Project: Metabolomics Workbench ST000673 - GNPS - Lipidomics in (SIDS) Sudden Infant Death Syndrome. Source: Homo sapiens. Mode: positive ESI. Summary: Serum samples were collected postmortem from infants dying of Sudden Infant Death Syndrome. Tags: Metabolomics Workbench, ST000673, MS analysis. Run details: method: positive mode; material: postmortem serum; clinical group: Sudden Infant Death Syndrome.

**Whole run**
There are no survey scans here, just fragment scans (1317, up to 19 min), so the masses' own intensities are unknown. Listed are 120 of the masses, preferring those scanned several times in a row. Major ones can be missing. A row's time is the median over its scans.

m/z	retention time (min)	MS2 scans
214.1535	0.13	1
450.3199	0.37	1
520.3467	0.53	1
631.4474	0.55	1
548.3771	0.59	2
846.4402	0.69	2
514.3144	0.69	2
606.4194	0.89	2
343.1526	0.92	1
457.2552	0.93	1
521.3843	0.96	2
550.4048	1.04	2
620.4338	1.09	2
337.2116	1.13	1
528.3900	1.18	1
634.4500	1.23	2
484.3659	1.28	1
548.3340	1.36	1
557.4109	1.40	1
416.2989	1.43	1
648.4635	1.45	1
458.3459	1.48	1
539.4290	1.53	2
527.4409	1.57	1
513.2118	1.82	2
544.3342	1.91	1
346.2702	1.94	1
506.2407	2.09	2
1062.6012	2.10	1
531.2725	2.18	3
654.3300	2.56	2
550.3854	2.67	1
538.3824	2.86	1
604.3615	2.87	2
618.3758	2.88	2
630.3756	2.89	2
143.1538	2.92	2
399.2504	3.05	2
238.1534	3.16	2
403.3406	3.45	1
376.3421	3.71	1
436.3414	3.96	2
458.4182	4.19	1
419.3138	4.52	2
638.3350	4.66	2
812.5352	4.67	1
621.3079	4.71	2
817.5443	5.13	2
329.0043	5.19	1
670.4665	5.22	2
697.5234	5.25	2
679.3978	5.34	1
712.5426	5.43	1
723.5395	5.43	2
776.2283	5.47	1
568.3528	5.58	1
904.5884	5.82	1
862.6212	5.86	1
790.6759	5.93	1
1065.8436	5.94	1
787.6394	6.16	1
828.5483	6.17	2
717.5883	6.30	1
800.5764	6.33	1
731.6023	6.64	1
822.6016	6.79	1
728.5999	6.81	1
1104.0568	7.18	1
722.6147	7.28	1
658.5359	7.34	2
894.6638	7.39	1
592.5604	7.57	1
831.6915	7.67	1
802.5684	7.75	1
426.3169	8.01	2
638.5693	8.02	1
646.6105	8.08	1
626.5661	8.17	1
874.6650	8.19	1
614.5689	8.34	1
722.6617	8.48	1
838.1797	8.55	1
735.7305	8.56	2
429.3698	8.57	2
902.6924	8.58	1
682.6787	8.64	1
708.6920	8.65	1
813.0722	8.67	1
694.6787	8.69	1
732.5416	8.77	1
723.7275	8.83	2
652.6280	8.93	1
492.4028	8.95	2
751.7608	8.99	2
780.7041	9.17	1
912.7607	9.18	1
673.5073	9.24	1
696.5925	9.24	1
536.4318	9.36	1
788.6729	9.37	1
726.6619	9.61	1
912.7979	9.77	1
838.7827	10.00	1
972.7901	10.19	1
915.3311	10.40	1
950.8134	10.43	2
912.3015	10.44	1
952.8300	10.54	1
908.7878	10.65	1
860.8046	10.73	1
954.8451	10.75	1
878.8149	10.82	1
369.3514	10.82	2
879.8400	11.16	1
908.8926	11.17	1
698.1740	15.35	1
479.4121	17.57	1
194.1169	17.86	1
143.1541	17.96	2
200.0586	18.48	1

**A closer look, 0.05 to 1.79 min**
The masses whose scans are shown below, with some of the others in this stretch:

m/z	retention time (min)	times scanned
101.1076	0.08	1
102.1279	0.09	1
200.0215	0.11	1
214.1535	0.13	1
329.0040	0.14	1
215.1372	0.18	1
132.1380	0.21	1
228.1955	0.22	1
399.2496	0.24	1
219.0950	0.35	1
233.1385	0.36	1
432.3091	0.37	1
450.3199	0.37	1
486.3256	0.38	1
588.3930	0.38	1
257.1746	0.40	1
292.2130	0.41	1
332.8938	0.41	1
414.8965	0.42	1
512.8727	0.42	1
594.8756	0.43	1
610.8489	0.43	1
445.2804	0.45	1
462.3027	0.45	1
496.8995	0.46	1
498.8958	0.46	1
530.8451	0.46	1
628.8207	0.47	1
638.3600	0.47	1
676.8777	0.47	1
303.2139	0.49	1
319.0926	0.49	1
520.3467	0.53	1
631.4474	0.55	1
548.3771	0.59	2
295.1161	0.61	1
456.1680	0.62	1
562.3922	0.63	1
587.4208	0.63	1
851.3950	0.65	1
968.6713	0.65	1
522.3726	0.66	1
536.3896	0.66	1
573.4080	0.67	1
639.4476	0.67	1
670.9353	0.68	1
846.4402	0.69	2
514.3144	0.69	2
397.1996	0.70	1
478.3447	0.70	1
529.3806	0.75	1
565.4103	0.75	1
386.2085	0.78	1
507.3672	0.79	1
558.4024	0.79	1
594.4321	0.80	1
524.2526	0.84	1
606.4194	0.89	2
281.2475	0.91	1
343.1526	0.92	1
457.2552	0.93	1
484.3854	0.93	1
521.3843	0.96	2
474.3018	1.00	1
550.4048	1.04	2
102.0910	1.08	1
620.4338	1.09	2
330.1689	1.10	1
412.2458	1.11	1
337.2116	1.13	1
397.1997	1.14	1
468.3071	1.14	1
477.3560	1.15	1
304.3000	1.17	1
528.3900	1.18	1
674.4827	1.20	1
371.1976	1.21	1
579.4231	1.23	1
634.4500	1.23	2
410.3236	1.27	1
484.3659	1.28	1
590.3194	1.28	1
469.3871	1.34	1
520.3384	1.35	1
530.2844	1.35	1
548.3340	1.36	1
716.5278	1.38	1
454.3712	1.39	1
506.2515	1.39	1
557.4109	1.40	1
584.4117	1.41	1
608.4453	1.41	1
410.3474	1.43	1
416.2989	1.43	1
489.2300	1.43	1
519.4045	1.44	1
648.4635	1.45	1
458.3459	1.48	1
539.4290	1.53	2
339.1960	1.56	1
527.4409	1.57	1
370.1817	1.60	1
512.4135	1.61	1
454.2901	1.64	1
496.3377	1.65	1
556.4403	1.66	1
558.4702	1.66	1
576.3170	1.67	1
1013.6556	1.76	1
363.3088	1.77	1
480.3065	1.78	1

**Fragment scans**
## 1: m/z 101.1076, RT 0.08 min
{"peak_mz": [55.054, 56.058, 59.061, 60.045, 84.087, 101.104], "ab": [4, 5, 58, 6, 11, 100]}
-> Neutral losses: C3H6 to 59.061. Small ions: 59.061 C2H7N2+, 55.054 C4H7+. Ranked ion formulas (unconfirmed): C5H13N2+ 0.10. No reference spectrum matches.

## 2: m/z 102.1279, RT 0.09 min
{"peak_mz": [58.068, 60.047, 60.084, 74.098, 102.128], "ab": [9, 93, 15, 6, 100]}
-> Ion formula probably C6H16N+.

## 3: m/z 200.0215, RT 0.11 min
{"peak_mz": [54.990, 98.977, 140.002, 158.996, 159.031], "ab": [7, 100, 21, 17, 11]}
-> Reads as calcium adduct ion (CaC6H10NO4+).

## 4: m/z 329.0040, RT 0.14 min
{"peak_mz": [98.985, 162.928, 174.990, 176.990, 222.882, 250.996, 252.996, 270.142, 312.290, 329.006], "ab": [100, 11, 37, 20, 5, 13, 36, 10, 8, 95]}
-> No confident formula. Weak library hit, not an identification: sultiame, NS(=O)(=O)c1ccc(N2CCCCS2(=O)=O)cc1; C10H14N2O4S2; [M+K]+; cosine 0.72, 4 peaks.

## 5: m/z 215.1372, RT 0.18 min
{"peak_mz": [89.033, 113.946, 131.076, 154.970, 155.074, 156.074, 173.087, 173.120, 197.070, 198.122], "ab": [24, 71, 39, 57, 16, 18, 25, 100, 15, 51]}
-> No confident formula. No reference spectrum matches.

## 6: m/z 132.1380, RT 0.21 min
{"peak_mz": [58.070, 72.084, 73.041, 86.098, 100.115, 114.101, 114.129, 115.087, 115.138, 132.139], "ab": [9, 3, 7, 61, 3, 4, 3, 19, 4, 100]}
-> Ion formula probably C7H18NO+. This spectrum alone may not be enough to confirm it.

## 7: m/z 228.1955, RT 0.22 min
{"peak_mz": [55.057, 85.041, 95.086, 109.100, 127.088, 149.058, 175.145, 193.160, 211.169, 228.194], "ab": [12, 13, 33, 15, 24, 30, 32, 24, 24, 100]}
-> C13H26NO2+; most likely C13H25NO2 as [M+H]+. No structure assigned.

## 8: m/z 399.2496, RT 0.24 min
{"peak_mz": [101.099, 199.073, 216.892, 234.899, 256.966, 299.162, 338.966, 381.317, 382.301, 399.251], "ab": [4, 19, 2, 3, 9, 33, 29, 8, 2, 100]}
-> [M+H]+ of C18H39O7P; probably Tri(butoxyethyl)phosphate, CCCCOCCOP(=O)(OCCOCCCC)OCCOCCCC or a near isomer.
Structure candidates for C18H39O7P [M+H]+, most likely first: Tri(butoxyethyl)phosphate, CCCCOCCOP(=O)(OCCOCCCC)OCCOCCCC: 0.39; something else: 0.61
Assigned peaks: 399.251 = C18H40O7P+ precursor; 299.162 = C12H28O6P+; 199.073 = C6H16O5P+

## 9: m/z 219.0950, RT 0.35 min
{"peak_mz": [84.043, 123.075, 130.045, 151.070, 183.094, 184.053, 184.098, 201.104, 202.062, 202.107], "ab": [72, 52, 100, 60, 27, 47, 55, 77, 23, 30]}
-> No confident formula. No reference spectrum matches.

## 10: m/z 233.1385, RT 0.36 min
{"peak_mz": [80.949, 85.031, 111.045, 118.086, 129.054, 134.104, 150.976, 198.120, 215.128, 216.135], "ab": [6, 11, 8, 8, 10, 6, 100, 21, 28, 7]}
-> Ion formula probably C11H21O5+. This spectrum alone may not be enough to confirm it.

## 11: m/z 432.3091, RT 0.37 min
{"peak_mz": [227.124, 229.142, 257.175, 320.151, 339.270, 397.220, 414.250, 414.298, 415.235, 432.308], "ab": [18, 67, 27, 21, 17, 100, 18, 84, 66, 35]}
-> Ion formula probably C26H42NO4+. Another ion of the same compound would help confirm this.

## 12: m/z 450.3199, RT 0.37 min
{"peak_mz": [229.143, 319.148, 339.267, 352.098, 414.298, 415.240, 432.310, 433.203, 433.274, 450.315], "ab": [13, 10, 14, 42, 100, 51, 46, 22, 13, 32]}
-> [M+H]+ of C26H43NO5; best candidate, uncertain: glycodeoxycholic acid, CC(CCC(=O)NCC(=O)O)C1CCC2C3CCC4CC(O)CCC4(C)C3CC(O)C12C.
Structure candidates for C26H43NO5 [M+H]+, most likely first: glycodeoxycholic acid, CC(CCC(=O)NCC(=O)O)C1CCC2C3CCC4CC(O)CCC4(C)C3CC(O)C12C: 0.58; Glycohyodeoxycholic acid, CC(CCC(=O)NCC(=O)O)C1CCC2C3CC(O)C4CC(O)CCC4(C)C3CCC12C: 0.04; CC(CCC(=O)NCC(=O)O)C1CCC2C3C(O)CC4C(O)CCCC4(C)C3CCC12C: 0.04; something else: 0.34
Assigned peaks: 432.310 = C26H42NO4+ loss of H2O; 414.298 = C26H40NO3+ loss of 2 H2O; 339.267 = C24H35O+; 229.143 = C12H21O4+

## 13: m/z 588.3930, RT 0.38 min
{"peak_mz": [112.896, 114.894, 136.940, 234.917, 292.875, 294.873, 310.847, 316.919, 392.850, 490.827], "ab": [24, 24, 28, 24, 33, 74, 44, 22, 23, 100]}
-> No confident formula. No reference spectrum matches.

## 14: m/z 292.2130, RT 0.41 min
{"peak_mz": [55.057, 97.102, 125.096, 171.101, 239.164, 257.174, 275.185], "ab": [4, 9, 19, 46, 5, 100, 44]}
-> [M+NH4]+ of C14H26O5; best candidate, uncertain: neopentyl glycol azelate, CC(C)(CO)COC(=O)CCCCCCCC(=O)O.
Structure candidates for C14H26O5 [M+NH4]+, most likely first: neopentyl glycol azelate, CC(C)(CO)COC(=O)CCCCCCCC(=O)O: 0.51; 9-(5-hydroxypentoxy)-9-oxononanoic acid, O=C(O)CCCCCCCC(=O)OCCCCCO: 0.04; something else: 0.45
Assigned peaks: 275.185 = C14H27O5+ loss of NH3; 257.174 = C14H25O4+ loss of H2O + NH3; 239.164 = C14H23O3+ loss of 2 H2O + NH3; 125.096 = C8H13O+; 97.102 = C7H13+

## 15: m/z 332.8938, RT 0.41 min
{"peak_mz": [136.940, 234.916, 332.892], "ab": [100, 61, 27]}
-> Likely inorganic or metal-containing ion. A better scan would help confirm this.

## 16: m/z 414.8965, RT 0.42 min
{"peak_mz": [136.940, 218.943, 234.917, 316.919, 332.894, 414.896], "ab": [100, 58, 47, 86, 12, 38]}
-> Likely inorganic or metal-containing ion.

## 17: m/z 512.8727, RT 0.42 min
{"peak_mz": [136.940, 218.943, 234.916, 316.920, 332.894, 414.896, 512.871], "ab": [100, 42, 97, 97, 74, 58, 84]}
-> Likely inorganic or metal-containing ion.

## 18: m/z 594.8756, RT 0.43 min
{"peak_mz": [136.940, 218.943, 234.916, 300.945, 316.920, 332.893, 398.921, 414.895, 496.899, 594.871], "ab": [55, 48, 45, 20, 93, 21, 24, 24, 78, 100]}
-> Likely inorganic or metal-containing ion.

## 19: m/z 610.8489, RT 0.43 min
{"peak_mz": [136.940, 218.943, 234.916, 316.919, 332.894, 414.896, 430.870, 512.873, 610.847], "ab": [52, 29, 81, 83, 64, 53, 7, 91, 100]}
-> Likely inorganic or metal-containing ion.

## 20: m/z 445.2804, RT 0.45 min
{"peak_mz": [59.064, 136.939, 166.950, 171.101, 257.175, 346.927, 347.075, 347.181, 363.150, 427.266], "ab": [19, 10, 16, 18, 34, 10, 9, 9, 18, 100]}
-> Ranked ion formulas (unconfirmed): C22H38N4NaO4+ 0.36; C23H41O8+ 0.27. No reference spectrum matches.

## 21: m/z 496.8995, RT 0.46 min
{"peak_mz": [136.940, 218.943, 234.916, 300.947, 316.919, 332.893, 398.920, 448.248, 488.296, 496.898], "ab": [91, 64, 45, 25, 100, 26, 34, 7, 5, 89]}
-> Likely inorganic or metal-containing ion.

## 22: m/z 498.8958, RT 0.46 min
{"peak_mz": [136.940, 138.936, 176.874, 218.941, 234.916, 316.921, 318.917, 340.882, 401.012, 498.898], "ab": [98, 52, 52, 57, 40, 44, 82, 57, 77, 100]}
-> Likely inorganic or metal-containing ion.

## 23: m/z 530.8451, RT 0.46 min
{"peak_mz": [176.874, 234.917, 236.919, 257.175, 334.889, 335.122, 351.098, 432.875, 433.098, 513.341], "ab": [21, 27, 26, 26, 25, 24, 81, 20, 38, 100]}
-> Likely inorganic or metal-containing ion. A better scan would help confirm this.

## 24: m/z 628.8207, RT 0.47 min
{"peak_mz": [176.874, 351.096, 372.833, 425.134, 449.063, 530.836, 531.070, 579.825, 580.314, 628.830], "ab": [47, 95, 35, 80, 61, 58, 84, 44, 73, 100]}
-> Likely inorganic or metal-containing ion. A better scan would help confirm this.

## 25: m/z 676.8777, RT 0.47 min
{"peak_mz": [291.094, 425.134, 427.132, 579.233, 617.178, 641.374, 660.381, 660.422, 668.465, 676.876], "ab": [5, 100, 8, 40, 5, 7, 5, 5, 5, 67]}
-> Likely inorganic or metal-containing ion. A better scan would help confirm this.

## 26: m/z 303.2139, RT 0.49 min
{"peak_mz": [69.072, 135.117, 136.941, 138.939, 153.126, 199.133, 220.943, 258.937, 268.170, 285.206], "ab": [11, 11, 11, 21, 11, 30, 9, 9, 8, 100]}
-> C16H31O5+; most likely C16H30O5 as [M+H]+. No structure assigned.
Assigned peaks: 285.206 = C16H29O4+ loss of H2O; 199.133 = C11H19O3+; 153.126 = C10H17O+; 135.117 = C10H15+

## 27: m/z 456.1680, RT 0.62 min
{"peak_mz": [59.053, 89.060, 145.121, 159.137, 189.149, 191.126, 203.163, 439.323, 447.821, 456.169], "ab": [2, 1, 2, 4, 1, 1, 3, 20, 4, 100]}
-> Small ions: 89.060 C4H9O2+. No confident formula. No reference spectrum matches.

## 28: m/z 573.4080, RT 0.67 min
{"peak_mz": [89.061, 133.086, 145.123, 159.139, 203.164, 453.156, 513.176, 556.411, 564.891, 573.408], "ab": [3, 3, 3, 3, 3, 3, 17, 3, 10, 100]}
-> Small ions: 159.139 C9H19O2+, 145.123 C8H17O2+. No confident formula. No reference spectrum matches.

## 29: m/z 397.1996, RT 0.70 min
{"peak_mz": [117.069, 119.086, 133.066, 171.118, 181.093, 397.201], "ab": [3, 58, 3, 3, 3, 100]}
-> Composition C24H29O5+; not identified further.
Structure candidates for C24H30O6 [M+H-H2O]+, most likely first: Dimethyldibenzylidene sorbitol, Cc1ccc(C2OC3COC(c4ccc(C)c(C)c4)OC3C(C(O)CO)O2)cc1C: 0.21; Cc1ccc(C)c(C2OC3COC(c4cc(C)ccc4C)OC3C(C(O)CO)O2)c1: 0.07; something else: 0.72
Assigned peaks: 397.201 = C24H29O5+ precursor; 171.118 = C13H15+; 119.086 = C9H11+; 117.069 = C9H9+

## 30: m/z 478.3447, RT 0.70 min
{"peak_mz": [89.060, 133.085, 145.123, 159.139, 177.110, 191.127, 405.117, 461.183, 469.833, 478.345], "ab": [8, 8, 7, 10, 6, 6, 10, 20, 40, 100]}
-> Small ions: 159.139 C9H19O2+, 145.123 C8H17O2+, 89.060 C4H9O2+. Commonly read as 89.060 (polyethylene glycol unit), though other structures fit. No confident formula. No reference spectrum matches.

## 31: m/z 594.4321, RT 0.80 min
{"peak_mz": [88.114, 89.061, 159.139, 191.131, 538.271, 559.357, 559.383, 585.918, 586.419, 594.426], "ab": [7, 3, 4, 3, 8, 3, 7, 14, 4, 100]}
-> Small ions: 159.139 C9H19O2+. No confident formula. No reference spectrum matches.

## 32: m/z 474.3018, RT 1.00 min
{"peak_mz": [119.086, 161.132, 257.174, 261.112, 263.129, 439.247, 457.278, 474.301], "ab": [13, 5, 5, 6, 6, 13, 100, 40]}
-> Neutral losses: NH3 to 457.278. Small ions: 161.132 C12H17+, 119.086 C9H11+. No confident formula. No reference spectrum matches.

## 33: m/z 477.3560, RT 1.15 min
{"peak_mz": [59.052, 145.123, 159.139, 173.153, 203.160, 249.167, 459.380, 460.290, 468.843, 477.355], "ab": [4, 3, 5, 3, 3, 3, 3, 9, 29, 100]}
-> Small ions: 159.139 C9H19O2+. No confident formula. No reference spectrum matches.

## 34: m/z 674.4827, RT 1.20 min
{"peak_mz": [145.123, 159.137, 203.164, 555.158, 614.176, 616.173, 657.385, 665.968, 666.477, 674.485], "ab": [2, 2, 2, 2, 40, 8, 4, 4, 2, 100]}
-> Ion formula probably C36H68NO10+. This spectrum alone may not be enough to confirm it.

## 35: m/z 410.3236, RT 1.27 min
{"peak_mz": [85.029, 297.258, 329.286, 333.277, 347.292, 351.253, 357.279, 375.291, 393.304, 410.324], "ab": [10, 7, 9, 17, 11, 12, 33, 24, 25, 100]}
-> Ion formula probably C24H44NO4+.
Assigned peaks: 410.324 = C24H44NO4+ precursor; 375.291 = C24H39O3+ loss of H2O + NH3; 357.279 = C24H37O2+ loss of 2 H2O + NH3; 351.253 = C21H35O4+ loss of C3H9N; 347.292 = C23H39O2+ loss of CH5NO2; 333.277 = C22H37O2+ loss of C2H7NO2; 329.286 = C23H37O+; 297.258 = C22H33+; 85.029 = C4H5O2+

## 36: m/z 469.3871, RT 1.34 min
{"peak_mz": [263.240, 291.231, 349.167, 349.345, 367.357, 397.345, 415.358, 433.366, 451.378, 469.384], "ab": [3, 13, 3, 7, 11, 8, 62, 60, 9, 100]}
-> C28H53O5+; most likely C28H52O5 as [M+H]+. No structure assigned.
Assigned peaks: 469.384 = C28H53O5+ precursor; 451.378 = C28H51O4+ loss of H2O; 433.366 = C28H49O3+ loss of 2 H2O; 415.358 = C28H47O2+ loss of 3 H2O; 397.345 = C28H45O+; 367.357 = C24H47O2+; 349.345 = C24H45O+

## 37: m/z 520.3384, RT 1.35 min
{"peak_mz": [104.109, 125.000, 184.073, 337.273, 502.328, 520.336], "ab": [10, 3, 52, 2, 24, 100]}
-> Composition C26H51NO7P+; not identified further.
Assigned peaks: 520.336 = C26H51NO7P+ precursor; 502.328 = C26H49NO6P+ loss of H2O; 337.273 = C21H37O3+; 184.073 = C5H15NO4P+; 125.000 = C2H6O4P+

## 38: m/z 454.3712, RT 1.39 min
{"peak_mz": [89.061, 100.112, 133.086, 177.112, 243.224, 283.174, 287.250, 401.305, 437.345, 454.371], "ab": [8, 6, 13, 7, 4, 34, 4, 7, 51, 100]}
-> C23H52NO7+; most likely C23H48O7 as [M+NH4]+. No structure assigned.
Structure candidates for C23H48O7 [M+NH4]+, most likely first: CCCCCCCCCCCOCCOCCOCCOCCOCCOCCO: 0.39; CCCCCCCCCC(C)OCCOCCOCCOCCOCCOCCO (in silico): 0.03; something else: 0.58
Assigned peaks: 454.371 = C23H52NO7+ precursor; 437.345 = C23H49O7+ loss of NH3; 283.174 = C12H27O7+; 177.112 = C8H17O4+; 133.086 = C6H13O3+; 89.061 = C4H9O2+

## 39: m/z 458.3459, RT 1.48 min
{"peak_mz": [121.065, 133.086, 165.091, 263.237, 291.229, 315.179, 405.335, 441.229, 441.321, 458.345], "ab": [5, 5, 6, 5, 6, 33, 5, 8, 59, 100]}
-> Composition C25H48NO6+; not identified further. Likely class: Benzene and substituted derivatives.
Assigned peaks: 458.345 = C25H48NO6+ precursor; 441.321 = C25H45O6+ loss of NH3; 315.179 = C16H27O6+; 263.237 = C18H31O+; 165.091 = C10H13O2+; 121.065 = C8H9O+

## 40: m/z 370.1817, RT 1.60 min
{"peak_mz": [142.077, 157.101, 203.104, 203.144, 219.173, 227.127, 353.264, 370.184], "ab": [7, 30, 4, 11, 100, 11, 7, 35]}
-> Composition C22H28NO2S+; not identified further. Likely class: Benzothiazoles.
Assigned peaks: 370.184 = C22H28NO2S+ precursor; 219.173 = C15H23O+; 203.144 = C14H19O+; 157.101 = C12H13+

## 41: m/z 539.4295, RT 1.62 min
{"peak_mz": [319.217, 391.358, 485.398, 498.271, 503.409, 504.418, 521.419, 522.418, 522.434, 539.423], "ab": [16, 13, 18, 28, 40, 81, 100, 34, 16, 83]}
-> Formula C32H58O6 ([M+H]+), rings plus double bonds: 4. No structure assigned.
Assigned peaks: 521.419 = C32H57O5+ loss of H2O; 504.418 = C32H56O4+•; 503.409 = C32H55O4+ loss of 2 H2O; 485.398 = C32H53O3+ loss of 3 H2O; 391.358 = C26H47O2+

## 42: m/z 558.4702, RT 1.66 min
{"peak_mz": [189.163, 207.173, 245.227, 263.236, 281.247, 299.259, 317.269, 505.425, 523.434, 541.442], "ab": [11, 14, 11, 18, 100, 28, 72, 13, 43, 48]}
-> Ion formula probably C32H64NO6+.
Assigned peaks: 541.442 = C32H61O6+ loss of NH3; 523.434 = C32H59O5+ loss of H2O + NH3; 505.425 = C32H57O4+ loss of 2 H2O + NH3; 317.269 = C18H37O4+; 299.259 = C18H35O3+; 281.247 = C18H33O2+; 263.236 = C18H31O+; 245.227 = C18H29+; 189.163 = C14H21+

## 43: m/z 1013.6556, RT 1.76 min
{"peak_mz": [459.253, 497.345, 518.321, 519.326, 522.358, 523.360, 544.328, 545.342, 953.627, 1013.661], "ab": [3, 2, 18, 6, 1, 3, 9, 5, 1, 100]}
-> A weak lead: LPC 16:0, C24H50NO7P, [2M+Na]+. Another ion of the same compound would help confirm this.
Assigned peaks: 1013.661 = C48H100N2NaO14P2+ precursor; 953.627 = C46H96N2NaO12P2+ loss of C2H4O2

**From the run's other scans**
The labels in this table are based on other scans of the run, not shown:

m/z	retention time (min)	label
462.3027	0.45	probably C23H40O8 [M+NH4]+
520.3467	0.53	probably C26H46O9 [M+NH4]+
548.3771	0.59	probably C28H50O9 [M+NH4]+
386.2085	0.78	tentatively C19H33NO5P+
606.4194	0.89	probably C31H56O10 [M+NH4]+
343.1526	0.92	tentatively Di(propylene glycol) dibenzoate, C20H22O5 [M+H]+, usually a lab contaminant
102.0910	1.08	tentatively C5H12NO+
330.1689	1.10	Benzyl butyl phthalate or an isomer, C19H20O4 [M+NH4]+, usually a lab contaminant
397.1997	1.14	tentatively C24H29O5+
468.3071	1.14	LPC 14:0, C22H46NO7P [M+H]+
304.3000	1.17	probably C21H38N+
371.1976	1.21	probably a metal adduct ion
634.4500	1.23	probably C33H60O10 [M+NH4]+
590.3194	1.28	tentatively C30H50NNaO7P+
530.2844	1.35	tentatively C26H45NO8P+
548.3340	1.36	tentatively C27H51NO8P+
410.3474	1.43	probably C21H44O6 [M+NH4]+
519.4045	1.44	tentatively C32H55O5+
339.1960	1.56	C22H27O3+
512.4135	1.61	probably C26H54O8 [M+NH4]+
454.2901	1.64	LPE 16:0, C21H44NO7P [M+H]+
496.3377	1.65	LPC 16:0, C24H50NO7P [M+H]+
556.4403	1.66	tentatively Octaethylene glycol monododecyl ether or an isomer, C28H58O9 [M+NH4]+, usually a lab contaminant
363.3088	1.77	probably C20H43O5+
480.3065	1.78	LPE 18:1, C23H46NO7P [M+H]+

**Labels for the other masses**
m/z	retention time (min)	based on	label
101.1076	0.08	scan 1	unknown
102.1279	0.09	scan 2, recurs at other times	tentatively C6H16N+ (perhaps background, or a peak's tail)
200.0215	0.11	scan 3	probably a calcium adduct ion
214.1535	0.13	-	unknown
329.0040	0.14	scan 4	unknown
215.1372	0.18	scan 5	unknown
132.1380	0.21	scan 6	tentatively C7H18NO+
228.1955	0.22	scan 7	probably C13H25NO2 [M+H]+
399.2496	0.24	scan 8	likely Tri(butoxyethyl)phosphate or an isomer, C18H39O7P [M+H]+, usually a lab contaminant
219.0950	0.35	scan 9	unknown
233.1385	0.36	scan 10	tentatively C11H21O5+
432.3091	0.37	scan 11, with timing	probably [M+H-H2O]+ of the molecule that gives 450.3199 (tentatively glycodeoxycholic acid)
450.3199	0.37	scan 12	tentatively glycodeoxycholic acid, C26H43NO5 [M+H]+
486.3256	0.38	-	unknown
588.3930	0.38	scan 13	unknown
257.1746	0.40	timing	probably [M+H-H2O]+ of the molecule that gives 292.2130 (tentatively neopentyl glycol azelate), usually a lab contaminant
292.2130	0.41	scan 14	tentatively neopentyl glycol azelate, C14H26O5 [M+NH4]+, usually a lab contaminant
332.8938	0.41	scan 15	probably an inorganic or metal-containing ion
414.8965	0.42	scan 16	probably an inorganic or metal-containing ion
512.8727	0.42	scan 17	probably an inorganic or metal-containing ion
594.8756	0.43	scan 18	probably an inorganic or metal-containing ion
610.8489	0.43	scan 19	probably an inorganic or metal-containing ion
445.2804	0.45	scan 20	unknown
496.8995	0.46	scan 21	probably an inorganic or metal-containing ion
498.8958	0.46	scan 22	probably an inorganic or metal-containing ion
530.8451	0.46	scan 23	probably an inorganic or metal-containing ion
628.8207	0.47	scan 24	probably an inorganic or metal-containing ion
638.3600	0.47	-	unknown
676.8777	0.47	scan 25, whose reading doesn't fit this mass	unknown
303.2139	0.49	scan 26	probably C16H30O5 [M+H]+
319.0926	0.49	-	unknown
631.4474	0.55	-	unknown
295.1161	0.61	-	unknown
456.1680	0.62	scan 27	unknown
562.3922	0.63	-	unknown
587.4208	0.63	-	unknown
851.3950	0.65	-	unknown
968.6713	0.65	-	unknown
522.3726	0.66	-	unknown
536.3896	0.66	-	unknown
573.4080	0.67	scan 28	unknown
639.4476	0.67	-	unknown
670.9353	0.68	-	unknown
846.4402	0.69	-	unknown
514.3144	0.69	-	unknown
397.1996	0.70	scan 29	C24H29O5+
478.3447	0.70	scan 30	unknown
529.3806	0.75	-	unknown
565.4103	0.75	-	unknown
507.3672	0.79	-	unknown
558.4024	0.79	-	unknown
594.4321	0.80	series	likely an ethoxylated polymer, one of a series 44.026 Da apart in neutral mass
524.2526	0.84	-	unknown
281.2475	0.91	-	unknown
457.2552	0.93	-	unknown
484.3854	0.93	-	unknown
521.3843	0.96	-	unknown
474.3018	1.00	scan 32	unknown
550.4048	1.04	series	likely an ethoxylated polymer, one of a series 44.026 Da apart in neutral mass
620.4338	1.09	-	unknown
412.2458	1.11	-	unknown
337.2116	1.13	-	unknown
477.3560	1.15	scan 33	unknown
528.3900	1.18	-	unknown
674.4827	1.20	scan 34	tentatively C36H68NO10+
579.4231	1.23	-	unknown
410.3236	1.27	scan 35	tentatively C24H44NO4+
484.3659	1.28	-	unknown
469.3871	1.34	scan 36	probably C28H52O5 [M+H]+
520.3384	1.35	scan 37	C26H51NO7P+
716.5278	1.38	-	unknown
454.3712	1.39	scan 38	probably C23H48O7 [M+NH4]+
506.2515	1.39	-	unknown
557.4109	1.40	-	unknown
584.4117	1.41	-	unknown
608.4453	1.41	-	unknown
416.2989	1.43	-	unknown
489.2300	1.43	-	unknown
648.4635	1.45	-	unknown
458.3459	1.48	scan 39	C25H48NO6+
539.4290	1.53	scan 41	probably C32H58O6 [M+H]+
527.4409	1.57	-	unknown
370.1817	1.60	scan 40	C22H28NO2S+
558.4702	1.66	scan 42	tentatively C32H64NO6+
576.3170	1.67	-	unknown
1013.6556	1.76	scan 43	tentatively LPC 16:0, C24H50NO7P [2M+Na]+

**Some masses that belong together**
- At 0.37 min, 2 masses probably come from one molecule, tentatively glycodeoxycholic acid (C26H43NO5): 450.3199 [M+H]+ and 432.3091 [M+H-H2O]+.
- At 0.41 min, 2 masses probably come from one molecule, tentatively neopentyl glycol azelate (C14H26O5), usually a lab contaminant: 292.2130 [M+NH4]+ and 257.1746 [M+H-H2O]+.